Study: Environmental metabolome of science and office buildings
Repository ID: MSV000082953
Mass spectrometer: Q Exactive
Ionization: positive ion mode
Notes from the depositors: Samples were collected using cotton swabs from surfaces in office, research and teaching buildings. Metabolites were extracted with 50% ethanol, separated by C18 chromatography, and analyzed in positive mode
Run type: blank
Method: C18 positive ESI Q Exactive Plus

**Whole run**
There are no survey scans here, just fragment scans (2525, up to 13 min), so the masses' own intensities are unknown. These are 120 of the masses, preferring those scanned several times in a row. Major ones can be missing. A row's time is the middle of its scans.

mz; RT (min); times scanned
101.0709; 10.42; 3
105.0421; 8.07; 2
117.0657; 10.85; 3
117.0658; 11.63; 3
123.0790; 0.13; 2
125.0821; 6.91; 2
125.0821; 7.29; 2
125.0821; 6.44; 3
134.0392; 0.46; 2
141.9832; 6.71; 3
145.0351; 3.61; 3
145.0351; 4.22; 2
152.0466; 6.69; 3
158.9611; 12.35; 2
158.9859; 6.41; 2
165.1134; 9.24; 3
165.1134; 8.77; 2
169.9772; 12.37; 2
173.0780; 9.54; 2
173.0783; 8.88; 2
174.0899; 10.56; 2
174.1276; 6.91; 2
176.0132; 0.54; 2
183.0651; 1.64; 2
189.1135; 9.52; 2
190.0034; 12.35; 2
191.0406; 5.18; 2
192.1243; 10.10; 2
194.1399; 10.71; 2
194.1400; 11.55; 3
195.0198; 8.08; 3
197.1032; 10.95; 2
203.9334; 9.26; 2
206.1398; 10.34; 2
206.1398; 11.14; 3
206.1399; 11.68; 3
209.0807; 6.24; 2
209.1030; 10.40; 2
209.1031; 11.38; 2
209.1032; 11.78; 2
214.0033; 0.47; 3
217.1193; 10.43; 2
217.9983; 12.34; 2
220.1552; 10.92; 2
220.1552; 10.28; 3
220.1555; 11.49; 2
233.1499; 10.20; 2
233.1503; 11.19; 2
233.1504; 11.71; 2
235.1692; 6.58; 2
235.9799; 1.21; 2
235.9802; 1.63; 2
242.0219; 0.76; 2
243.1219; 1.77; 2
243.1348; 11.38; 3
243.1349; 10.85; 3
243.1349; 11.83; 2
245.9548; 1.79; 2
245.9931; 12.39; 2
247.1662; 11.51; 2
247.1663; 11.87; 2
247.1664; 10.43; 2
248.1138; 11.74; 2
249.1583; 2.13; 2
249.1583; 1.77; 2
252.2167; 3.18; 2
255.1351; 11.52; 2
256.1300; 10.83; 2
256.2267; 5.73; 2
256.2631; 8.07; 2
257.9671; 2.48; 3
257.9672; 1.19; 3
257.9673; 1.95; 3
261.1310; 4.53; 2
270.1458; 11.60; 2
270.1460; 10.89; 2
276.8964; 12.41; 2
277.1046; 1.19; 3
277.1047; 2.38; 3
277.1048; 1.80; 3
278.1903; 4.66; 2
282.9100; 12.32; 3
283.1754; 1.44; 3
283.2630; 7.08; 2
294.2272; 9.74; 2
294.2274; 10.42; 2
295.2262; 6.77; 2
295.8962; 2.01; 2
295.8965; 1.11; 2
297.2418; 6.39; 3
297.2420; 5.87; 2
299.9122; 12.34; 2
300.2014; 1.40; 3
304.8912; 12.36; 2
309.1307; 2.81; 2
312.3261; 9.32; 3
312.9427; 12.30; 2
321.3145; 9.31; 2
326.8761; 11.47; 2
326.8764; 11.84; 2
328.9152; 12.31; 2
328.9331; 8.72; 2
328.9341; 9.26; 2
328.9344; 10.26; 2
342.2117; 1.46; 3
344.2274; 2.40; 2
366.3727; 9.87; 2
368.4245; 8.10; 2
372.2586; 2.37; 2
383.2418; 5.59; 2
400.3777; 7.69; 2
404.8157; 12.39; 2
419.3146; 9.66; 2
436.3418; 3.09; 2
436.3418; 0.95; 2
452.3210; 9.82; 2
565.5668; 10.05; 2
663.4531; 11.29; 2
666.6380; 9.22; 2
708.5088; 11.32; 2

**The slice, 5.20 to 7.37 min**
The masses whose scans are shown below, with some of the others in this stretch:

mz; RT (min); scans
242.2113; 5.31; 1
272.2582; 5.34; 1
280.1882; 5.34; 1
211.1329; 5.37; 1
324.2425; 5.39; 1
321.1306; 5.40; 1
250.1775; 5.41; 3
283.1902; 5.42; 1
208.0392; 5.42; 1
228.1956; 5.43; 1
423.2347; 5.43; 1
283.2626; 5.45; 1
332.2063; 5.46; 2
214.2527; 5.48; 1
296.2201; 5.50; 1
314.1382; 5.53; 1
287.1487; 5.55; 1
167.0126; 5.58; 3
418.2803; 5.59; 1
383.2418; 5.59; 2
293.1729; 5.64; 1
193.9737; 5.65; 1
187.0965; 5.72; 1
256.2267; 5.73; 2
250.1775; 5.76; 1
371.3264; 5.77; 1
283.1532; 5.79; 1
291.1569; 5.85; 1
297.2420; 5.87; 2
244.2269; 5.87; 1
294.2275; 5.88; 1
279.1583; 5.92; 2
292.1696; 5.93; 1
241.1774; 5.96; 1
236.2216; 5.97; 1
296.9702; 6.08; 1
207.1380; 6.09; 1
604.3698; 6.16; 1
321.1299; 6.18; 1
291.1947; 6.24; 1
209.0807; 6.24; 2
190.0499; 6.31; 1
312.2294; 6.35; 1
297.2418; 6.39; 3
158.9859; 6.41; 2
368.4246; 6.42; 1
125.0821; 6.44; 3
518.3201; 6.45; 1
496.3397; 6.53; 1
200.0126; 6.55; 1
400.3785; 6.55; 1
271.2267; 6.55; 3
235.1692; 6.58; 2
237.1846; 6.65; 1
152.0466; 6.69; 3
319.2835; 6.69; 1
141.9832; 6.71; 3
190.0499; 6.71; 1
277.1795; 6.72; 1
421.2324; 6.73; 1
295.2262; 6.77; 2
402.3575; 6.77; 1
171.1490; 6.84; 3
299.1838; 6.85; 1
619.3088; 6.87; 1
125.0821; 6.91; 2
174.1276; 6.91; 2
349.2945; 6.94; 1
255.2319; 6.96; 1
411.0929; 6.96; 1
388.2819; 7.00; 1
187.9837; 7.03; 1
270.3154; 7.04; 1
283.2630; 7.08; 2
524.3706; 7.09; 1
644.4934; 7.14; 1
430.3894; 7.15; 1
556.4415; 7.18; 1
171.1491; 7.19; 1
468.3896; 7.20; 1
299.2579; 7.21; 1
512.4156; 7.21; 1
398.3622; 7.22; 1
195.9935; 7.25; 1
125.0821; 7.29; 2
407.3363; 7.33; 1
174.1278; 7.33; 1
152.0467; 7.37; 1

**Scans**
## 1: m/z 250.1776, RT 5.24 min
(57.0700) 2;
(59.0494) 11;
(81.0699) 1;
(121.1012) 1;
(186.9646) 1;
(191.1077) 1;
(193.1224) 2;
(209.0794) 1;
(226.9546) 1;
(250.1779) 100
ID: Small ions: 81.0699 C6H9+, 59.0494 C3H7O+, 57.0700 C4H9+. Formula: undetermined. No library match.

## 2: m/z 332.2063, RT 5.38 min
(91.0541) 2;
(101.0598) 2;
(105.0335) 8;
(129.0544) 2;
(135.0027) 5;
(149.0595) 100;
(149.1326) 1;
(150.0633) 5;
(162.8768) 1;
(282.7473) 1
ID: Candidate ion formulas, none certain: C16H30NO6+ 0.78. Under C16H30NO6+: assigned product ions: 149.0595 C9H9O2+, 105.0335 C7H5O+. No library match.

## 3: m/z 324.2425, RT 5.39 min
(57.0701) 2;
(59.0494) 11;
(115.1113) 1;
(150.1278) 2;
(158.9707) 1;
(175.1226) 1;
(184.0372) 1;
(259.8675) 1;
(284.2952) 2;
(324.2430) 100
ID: Small ions: 150.1278 C10H16N+, 115.1113 C7H15O+, 59.0494 C3H7O+, 57.0701 C4H9+. Formula: undetermined. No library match.

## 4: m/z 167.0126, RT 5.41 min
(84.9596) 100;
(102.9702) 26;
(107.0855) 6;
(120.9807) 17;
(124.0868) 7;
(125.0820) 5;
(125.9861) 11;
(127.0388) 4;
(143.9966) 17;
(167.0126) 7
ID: Reads as inorganic or metal-containing ion. Estimated probability 0.80.

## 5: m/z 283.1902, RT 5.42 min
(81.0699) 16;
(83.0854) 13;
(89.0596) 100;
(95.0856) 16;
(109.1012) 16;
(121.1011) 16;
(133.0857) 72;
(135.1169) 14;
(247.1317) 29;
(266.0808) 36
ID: Ion C16H27O4+, likely [M+H]+ of C16H26O4; structure open. Estimated probability 0.93.
Annotated peaks: 135.1169: C10H15+ (loss of C6H12O4) | 121.1011: C9H13+ (loss of C7H14O4) | 109.1012: C8H13+ (loss of C8H14O4) | 95.0856: C7H11+ (loss of C9H16O4) | 83.0854: C6H11+ | 81.0699: C6H9+

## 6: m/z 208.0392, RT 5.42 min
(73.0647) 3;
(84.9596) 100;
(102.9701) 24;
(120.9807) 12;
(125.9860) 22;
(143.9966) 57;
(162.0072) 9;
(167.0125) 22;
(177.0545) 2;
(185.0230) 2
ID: Reads as calcium adduct ion (CaC7H10N3O2+). Estimated probability 0.63.

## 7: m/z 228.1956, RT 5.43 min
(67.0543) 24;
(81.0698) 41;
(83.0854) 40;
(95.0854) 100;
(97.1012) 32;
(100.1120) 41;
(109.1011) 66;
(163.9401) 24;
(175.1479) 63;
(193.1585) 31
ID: Ion formula C13H26NO2+; adduct and structure open. Estimated probability 1.00.
Annotated peaks: 193.1585: C13H21O+ (loss of H2O + NH3) | 175.1479: C13H19+ (loss of 2 H2O + NH3) | 109.1011: C8H13+ (loss of C5H13NO2) | 100.1120: C6H14N+ (loss of C7H12O2) | 97.1012: C7H13+ (loss of C6H13NO2) | 95.0854: C7H11+ (loss of C6H15NO2) | 83.0854: C6H11+ (loss of C7H15NO2) | 81.0698: C6H9+ (loss of C7H17NO2) | 67.0543: C5H7+ (loss of C8H19NO2)

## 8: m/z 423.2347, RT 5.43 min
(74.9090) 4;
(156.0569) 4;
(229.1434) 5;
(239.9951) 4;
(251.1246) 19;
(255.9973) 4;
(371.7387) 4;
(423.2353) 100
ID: Tentative composition C21H36NaO7+. Estimated probability 0.56.
Annotated peaks: 423.2353: C21H36NaO7+ (precursor) | 251.1246: C12H20NaO4+ (loss of C9H16O3) | 229.1434: C12H21O4+ (loss of C9H15NaO3) | 156.0569: C11H8O+•

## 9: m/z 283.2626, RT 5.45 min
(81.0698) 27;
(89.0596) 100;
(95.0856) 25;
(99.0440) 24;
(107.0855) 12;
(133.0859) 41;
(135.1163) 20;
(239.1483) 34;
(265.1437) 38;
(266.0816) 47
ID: Ion C18H35O2+, likely [M+H]+ of C18H34O2; structure open. Estimated probability 0.86.
Annotated peaks: 135.1163: C10H15+ | 107.0855: C8H11+ | 99.0440: C5H7O2+ (loss of C13H28) | 95.0856: C7H11+ (loss of C11H24O2) | 81.0698: C6H9+

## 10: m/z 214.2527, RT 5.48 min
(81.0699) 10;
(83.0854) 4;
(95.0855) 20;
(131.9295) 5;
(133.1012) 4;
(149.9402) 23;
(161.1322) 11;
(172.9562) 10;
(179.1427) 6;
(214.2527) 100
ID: Tentative composition C14H32N+.

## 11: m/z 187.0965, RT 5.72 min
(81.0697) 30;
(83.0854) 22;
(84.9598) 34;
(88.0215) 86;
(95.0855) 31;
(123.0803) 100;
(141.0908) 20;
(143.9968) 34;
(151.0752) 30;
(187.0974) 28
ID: Ion C9H15O4+, likely [M+H]+ of C9H14O4; structure open. Estimated probability 0.89.
Annotated peaks: 187.0974: C9H15O4+ (precursor) | 151.0752: C9H11O2+ (loss of 2 H2O) | 141.0908: C8H13O2+ (loss of CH2O2) | 123.0803: C8H11O+ (loss of CH2O2 + H2O) | 95.0855: C7H11+ (loss of C2H4O4) | 83.0854: C6H11+ (loss of C3H4O4) | 81.0697: C6H9+ (loss of C3H6O4)

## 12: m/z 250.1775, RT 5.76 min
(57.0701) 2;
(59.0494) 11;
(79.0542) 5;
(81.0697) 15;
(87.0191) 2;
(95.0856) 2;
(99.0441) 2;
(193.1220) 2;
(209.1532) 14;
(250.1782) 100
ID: Ion formula C13H25NNaO2+; adduct and structure open. Another ion of the same compound would help confirm this. Estimated probability 0.98.
Annotated peaks: 250.1782: C13H25NNaO2+ (precursor) | 209.1532: C13H21O2+ | 99.0441: C5H7O2+ (loss of C8H18NNa) | 95.0856: C7H11+ (loss of C6H14NNaO2) | 81.0697: C6H9+ (loss of C7H16NNaO2) | 79.0542: C6H7+ | 59.0494: C3H7O+ (loss of C10H18NNaO) | 57.0701: C4H9+ (loss of C9H16NNaO2)

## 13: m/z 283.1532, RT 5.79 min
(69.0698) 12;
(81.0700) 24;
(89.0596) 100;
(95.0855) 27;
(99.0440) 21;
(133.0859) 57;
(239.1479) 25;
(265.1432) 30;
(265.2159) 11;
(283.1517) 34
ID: Ion formula C15H23O5+; adduct and structure open. Estimated probability 0.99.
Annotated peaks: 283.1517: C15H23O5+ (precursor) | 265.1432: C15H21O4+ (loss of H2O) | 133.0859: C6H13O3+ (loss of C9H10O2) | 99.0440: C5H7O2+ (loss of C10H16O3) | 95.0855: C7H11+ (loss of C8H12O5) | 89.0596: C4H9O2+ (loss of C11H14O3) | 81.0700: C6H9+ | 69.0698: C5H9+

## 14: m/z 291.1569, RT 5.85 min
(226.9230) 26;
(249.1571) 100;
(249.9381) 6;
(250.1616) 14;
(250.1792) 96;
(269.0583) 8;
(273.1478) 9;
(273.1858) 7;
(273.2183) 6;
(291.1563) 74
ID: Ion formula C15H24NaO4+; adduct and structure open. Another ion of the same compound would help confirm this. Much of the strong signal is not assigned to this ion.

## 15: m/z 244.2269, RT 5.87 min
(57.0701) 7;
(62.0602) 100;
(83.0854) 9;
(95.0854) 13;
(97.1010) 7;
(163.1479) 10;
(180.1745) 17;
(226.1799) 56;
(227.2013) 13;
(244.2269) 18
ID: NAE 12:0, C14H29NO2, [M+H]+; N-acylethanolamine by its class-specific fragments. Branching and the place of the chain on the backbone are not determined.
Annotated peaks: 244.2269: C14H30NO2+ (precursor) | 227.2013: C14H27O2+ (loss of NH3) | 180.1745: C12H22N+ | 163.1479: C12H19+ | 97.1010: C7H13+ (loss of C7H17NO2) | 95.0854: C7H11+ | 83.0854: C6H11+ (loss of C8H19NO2) | 62.0602: C2H8NO+ (loss of C12H22O) | 57.0701: C4H9+ (loss of C10H21NO2)

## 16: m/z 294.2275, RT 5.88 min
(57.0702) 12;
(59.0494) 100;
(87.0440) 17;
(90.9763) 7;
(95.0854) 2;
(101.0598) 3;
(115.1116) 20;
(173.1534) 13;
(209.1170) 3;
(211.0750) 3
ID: Ion C14H32NO5+, likely [M+NH4]+ of C14H28O5; structure open. Estimated probability 0.96.
Annotated peaks: 173.1534: C10H21O2+ (loss of C4H11NO3) | 115.1116: C7H15O+ (loss of C7H17NO4) | 87.0440: C4H7O2+ | 59.0494: C3H7O+ | 57.0702: C4H9+

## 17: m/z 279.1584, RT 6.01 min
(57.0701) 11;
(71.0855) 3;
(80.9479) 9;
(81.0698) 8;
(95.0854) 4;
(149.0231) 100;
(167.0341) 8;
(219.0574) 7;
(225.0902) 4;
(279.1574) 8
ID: Ion C16H23O4+, likely [M+H]+ of C16H22O4; structure open. Estimated probability 0.92. Class: Benzene and substituted derivatives.
Annotated peaks: 279.1574: C16H23O4+ (precursor) | 167.0341: C8H7O4+ (loss of C8H16) | 149.0231: C8H5O3+ (loss of C8H18O) | 81.0698: C6H9+ (loss of C10H14O4) | 57.0701: C4H9+
Possible structures for C16H22O4 [M+H]+ (probability): Dibutyl phthalate, CCCCOC(=O)c1ccccc1C(=O)OCCCC, p=0.13 | Diisobutyl phthalate, CC(C)COC(=O)c1ccccc1C(=O)OCC(C)C, p=0.05 | O=C1CCC2(CC1)OOC1(O2)C2CC3CC(C2)CC1C3, p=0.04 | MEHP, CCCCC(CC)COC(=O)c1ccccc1C(=O)O, p=0.03 | none of these, p=0.75

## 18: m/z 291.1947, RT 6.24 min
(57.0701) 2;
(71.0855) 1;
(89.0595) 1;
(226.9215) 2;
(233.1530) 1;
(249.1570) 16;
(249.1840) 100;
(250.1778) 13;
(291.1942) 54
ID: Ion formula C18H27O3+; adduct and structure open. Estimated probability 0.98.
Annotated peaks: 291.1942: C18H27O3+ (precursor) | 249.1840: C16H25O2+ (loss of C2H2O)

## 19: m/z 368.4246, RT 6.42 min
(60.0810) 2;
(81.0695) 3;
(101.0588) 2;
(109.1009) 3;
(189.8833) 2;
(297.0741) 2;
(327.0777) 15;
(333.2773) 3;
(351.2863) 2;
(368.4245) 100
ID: Tentative composition C25H54N+. A better scan would help confirm this.

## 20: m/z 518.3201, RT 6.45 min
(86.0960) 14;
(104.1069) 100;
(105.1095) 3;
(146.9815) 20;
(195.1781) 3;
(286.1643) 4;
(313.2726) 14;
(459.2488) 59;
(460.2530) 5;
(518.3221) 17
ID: C24H50NO7P, seen as [M+Na]+: LPC 16:0. Branching and the place of the chain on the backbone are not determined.
Annotated peaks: 518.3221: C24H50NNaO7P+ (precursor) | 459.2488: C21H41NaO7P+ (loss of C3H9N) | 313.2726: C19H37O3+ | 146.9815: C2H5NaO4P+ | 104.1069: C5H14NO+ | 86.0960: C5H12N+

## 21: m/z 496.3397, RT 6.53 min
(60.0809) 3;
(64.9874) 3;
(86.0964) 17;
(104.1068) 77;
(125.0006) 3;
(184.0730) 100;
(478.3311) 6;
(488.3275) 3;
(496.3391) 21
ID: Appears at about the same time as scan 20, and together they fit one molecule, C24H50NO7P, as [M+Na]+ there and [M+H]+ here. Lipid: LPC 16:0 (C24H50NO7P, [M+H]+).
Annotated peaks: 496.3391: C24H51NO7P+ (precursor) | 184.0730: C5H15NO4P+ | 104.1068: C5H14NO+ | 86.0964: C5H12N+

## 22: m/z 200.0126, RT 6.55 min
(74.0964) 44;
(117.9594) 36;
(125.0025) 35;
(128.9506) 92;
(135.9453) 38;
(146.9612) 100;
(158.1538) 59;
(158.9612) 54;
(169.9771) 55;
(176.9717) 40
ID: Formula: undetermined. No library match.

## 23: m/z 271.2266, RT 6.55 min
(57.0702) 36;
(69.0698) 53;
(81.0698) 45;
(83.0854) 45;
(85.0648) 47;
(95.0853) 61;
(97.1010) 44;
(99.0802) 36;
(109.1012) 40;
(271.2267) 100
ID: Level 3: related to the [M+H-H2O]+ ion of 8-hydroxy-8-(3-octyloxiran-2-yl)octanoic acid, CCCCCCCCC1OC1C(O)CCCCCCC(=O)O, with -C2H2 (-26.0157 Da). That gives C16H31O3+. The link is tentative.
Annotated peaks: 271.2267: C16H31O3+ (precursor) | 109.1012: C8H13+ (loss of C8H18O3) | 99.0802: C6H11O+ (loss of C10H20O2) | 97.1010: C7H13+ (loss of C9H18O3) | 95.0853: C7H11+ (loss of C9H20O3) | 85.0648: C5H9O+ (loss of C11H22O2) | 83.0854: C6H11+ (loss of C10H20O3) | 81.0698: C6H9+ (loss of C10H22O3) | 69.0698: C5H9+ | 57.0702: C4H9+

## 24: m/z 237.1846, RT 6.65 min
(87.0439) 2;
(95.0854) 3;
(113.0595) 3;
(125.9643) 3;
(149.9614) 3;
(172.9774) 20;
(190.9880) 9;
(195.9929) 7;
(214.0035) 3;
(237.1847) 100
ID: Ion C15H25O2+, likely [M+H]+ of C15H24O2; structure open.

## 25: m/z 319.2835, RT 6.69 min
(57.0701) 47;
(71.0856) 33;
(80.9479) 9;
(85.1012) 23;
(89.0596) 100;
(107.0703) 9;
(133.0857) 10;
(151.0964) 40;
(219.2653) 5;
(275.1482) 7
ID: C18H38O4, seen as [M+H]+. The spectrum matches Triethylene Glycol Monododecyl Ether, CCCCCCCCCCCCOCCOCCOCCO (MSI level 2). Chain isomers are possible.
Annotated peaks: 151.0964: C6H15O4+ (loss of C12H24) | 107.0703: C4H11O3+ | 85.1012: C6H13+ | 71.0856: C5H11+ | 57.0701: C4H9+

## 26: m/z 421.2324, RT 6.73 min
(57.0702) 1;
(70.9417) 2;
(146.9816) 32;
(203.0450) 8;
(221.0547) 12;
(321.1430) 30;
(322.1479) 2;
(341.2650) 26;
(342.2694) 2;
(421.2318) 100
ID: Ion C18H39NaO7P+, likely [M+Na]+ of C18H39O7P; structure open. Estimated probability 0.96. Class: Organic phosphoric acids and derivatives.
Annotated peaks: 421.2318: C18H39NaO7P+ (precursor) | 341.2650: C18H38NaO4+ (loss of HPO3) | 321.1430: C12H27NaO6P+ (loss of C6H12O) | 221.0547: C6H15NaO5P+ | 203.0450: C6H13NaO4P+ | 146.9816: C2H5NaO4P+ | 57.0702: C4H9+
Possible structures for C18H39O7P [M+Na]+ (probability): Tri(butoxyethyl)phosphate, CCCCOCCOP(=O)(OCCOCCCC)OCCOCCCC, p=0.17 | none of these, p=0.83

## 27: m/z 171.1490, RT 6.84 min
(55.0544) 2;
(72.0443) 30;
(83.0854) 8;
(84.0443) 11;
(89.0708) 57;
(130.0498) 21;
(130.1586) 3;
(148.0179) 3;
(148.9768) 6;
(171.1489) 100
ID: Ion C9H19N2O+, likely [M+H]+ of C9H18N2O; structure open. Estimated probability 0.91.
Annotated peaks: 171.1489: C9H19N2O+ (precursor) | 89.0708: C3H9N2O+ (loss of C6H10) | 84.0443: C4H6NO+ (loss of C5H13N) | 83.0854: C6H11+ (loss of C3H8N2O) | 72.0443: C3H6NO+ (loss of C6H13N)
Possible structures for C9H18N2O [M+H]+ (probability): 3-Cyclohexyl-1,1-dimethylurea, CN(C)C(=O)NC1CCCCC1, p=0.14 | none of these, p=0.86

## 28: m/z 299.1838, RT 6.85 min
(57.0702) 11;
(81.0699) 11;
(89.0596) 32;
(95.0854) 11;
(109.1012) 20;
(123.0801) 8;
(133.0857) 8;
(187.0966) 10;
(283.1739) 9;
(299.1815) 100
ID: Small ions: 133.0857 C6H13O3+, 123.0801 C8H11O+, 109.1012 C8H13+, 95.0854 C7H11+, 89.0596 C4H9O2+, 81.0699 C6H9+, 57.0702 C4H9+. Possible markers: 133.0857 (polyethylene glycol unit), 89.0596 (polyethylene glycol unit). Formula: undetermined. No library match.

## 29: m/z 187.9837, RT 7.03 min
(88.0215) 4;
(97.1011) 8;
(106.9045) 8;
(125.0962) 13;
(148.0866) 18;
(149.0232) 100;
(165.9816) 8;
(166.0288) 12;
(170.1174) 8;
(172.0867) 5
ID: Formula: undetermined. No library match.

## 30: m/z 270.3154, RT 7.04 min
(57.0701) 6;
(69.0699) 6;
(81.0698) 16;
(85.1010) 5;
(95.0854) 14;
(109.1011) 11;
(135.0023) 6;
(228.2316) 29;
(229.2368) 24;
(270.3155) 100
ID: Ion formula C18H40N+; adduct and structure open. A better scan would help confirm this.

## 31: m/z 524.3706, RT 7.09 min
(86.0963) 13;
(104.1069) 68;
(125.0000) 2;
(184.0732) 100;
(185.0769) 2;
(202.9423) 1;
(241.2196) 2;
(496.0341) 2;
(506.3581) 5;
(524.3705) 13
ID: Lipid: LPC 18:0 (C26H54NO7P, [M+H]+). Branching and the place of the chain on the backbone are not determined.
Annotated peaks: 524.3705: C26H55NO7P+ (precursor) | 506.3581: C26H53NO6P+ (loss of H2O) | 184.0732: C5H15NO4P+ | 104.1069: C5H14NO+ | 86.0963: C5H12N+

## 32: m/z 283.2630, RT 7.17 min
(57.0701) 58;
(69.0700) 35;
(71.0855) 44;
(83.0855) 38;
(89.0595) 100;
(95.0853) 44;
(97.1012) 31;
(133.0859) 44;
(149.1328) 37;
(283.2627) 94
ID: Ion formula C18H35O2+; adduct and structure open. Estimated probability 1.00. Class: Fatty Acyls.
Annotated peaks: 283.2627: C18H35O2+ (precursor) | 149.1328: C11H17+ | 97.1012: C7H13+ (loss of C11H22O2) | 95.0853: C7H11+ (loss of C11H24O2) | 83.0855: C6H11+ | 71.0855: C5H11+ | 69.0700: C5H9+ | 57.0701: C4H9+

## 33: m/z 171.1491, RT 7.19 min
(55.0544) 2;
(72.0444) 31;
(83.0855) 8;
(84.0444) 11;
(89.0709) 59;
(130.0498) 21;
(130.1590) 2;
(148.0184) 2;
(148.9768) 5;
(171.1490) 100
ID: Ion C9H19N2O+, likely [M+H]+ of C9H18N2O; structure open. Estimated probability 0.92.
Annotated peaks: 171.1490: C9H19N2O+ (precursor) | 89.0709: C3H9N2O+ (loss of C6H10) | 84.0444: C4H6NO+ (loss of C5H13N) | 83.0855: C6H11+ (loss of C3H8N2O) | 72.0444: C3H6NO+ (loss of C6H13N)
Possible structures for C9H18N2O [M+H]+ (probability): 3-Cyclohexyl-1,1-dimethylurea, CN(C)C(=O)NC1CCCCC1, p=0.14 | none of these, p=0.86

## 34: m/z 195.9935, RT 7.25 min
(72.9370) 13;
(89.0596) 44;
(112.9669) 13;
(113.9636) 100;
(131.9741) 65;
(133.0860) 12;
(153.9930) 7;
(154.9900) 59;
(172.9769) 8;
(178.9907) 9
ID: Reads as inorganic or metal-containing ion. A better scan would help confirm this. Estimated probability 0.78.

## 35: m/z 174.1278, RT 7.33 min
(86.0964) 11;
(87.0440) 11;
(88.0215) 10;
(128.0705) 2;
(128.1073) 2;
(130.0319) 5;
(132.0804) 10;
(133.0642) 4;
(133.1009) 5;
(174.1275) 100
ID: Tentative composition C12H16N+. A better scan would help confirm this.

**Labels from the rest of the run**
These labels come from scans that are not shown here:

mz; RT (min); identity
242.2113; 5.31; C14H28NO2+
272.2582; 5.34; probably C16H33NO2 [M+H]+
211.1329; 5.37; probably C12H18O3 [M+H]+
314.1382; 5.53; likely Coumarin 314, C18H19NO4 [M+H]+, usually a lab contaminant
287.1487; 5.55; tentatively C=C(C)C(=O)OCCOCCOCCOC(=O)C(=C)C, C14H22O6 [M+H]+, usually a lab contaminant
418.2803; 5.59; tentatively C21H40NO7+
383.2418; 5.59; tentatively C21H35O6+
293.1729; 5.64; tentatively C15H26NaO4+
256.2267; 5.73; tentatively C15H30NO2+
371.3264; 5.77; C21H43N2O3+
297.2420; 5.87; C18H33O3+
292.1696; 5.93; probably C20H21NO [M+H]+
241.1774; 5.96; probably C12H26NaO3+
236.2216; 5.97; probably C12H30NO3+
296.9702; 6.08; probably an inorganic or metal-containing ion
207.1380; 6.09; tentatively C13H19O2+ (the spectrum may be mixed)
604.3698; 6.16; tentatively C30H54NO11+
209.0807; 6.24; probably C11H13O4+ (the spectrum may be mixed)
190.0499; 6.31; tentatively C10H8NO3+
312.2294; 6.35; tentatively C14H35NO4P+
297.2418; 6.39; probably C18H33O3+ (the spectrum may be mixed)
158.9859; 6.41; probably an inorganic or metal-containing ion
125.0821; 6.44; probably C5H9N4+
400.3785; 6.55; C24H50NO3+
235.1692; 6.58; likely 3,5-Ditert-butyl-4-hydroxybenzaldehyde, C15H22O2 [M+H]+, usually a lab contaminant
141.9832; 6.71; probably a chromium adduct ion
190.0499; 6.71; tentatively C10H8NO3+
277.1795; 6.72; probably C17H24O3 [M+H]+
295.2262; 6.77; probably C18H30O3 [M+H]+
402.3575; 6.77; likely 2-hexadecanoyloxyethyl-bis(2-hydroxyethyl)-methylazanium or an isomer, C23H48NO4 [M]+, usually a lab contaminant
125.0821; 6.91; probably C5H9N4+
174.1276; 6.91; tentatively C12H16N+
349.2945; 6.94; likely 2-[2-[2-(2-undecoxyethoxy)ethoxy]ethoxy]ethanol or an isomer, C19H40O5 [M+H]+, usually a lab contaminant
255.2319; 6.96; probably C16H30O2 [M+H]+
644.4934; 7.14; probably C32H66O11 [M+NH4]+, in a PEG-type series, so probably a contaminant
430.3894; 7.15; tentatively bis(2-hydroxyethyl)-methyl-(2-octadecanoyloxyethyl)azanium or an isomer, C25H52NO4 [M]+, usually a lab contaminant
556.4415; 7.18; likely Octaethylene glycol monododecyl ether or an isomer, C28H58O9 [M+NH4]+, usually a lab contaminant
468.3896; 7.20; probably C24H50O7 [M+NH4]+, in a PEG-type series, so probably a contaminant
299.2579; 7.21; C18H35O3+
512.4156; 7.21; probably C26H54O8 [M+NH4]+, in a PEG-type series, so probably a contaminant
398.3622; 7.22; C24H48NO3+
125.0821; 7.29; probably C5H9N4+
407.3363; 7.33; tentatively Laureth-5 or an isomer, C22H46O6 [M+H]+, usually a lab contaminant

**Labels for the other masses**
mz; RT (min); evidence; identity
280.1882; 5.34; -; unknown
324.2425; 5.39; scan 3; unknown
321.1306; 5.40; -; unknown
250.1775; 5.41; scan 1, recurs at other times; unknown (perhaps background, or a peak's tail)
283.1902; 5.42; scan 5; probably C16H26O4 [M+H]+
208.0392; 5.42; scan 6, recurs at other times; probably a calcium adduct ion (perhaps background, or a peak's tail)
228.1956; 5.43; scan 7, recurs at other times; C13H26NO2+ (perhaps background, or a peak's tail)
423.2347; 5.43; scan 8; tentatively C21H36NaO7+
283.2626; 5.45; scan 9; probably C18H34O2 [M+H]+
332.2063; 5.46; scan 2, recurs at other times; unknown (perhaps background, or a peak's tail)
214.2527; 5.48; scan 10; tentatively C14H32N+
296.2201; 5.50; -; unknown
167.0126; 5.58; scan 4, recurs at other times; probably an inorganic or metal-containing ion (perhaps background, or a peak's tail)
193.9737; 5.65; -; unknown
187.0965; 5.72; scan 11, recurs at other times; probably C9H14O4 [M+H]+ (perhaps background, or a peak's tail)
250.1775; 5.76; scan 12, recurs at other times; probably C13H25NNaO2+ (perhaps background, or a peak's tail)
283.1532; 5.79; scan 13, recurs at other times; C15H23O5+ (perhaps background, or a peak's tail)
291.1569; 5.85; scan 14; probably C15H24NaO4+ (the spectrum may be mixed)
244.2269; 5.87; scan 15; NAE 12:0, C14H29NO2 [M+H]+
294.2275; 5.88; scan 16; probably C14H28O5 [M+NH4]+
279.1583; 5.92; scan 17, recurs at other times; probably C16H22O4 [M+H]+ (perhaps background, or a peak's tail)
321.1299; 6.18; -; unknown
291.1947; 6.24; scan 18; C18H27O3+
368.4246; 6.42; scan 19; tentatively C25H54N+
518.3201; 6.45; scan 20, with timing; probably [M+Na]+ of the molecule that gives 496.3397 (LPC 16:0)
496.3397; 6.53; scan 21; LPC 16:0, C24H50NO7P [M+H]+
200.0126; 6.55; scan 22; unknown
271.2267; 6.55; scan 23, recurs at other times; C16H31O3+ (perhaps background, or a peak's tail)
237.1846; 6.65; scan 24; probably C15H24O2 [M+H]+
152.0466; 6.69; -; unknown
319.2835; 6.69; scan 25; putatively Triethylene Glycol Monododecyl Ether or an isomer, C18H38O4 [M+H]+, usually a lab contaminant
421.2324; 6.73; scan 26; probably C18H39O7P [M+Na]+
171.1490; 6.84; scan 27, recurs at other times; probably C9H18N2O [M+H]+ (perhaps background, or a peak's tail)
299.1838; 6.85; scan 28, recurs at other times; unknown (perhaps background, or a peak's tail)
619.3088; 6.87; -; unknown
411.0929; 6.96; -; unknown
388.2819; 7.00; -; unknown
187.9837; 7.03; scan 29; unknown
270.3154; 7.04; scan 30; probably C18H40N+
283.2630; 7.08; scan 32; C18H35O2+
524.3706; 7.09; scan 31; LPC 18:0, C26H54NO7P [M+H]+
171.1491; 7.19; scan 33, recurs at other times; probably C9H18N2O [M+H]+ (perhaps background, or a peak's tail)
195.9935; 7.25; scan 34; probably an inorganic or metal-containing ion
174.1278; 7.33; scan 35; tentatively C12H16N+
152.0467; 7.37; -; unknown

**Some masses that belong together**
- At 6.53 min, 2 masses probably come from one molecule, LPC 16:0 (C24H50NO7P): 496.3397 [M+H]+ and 518.3201 [M+Na]+.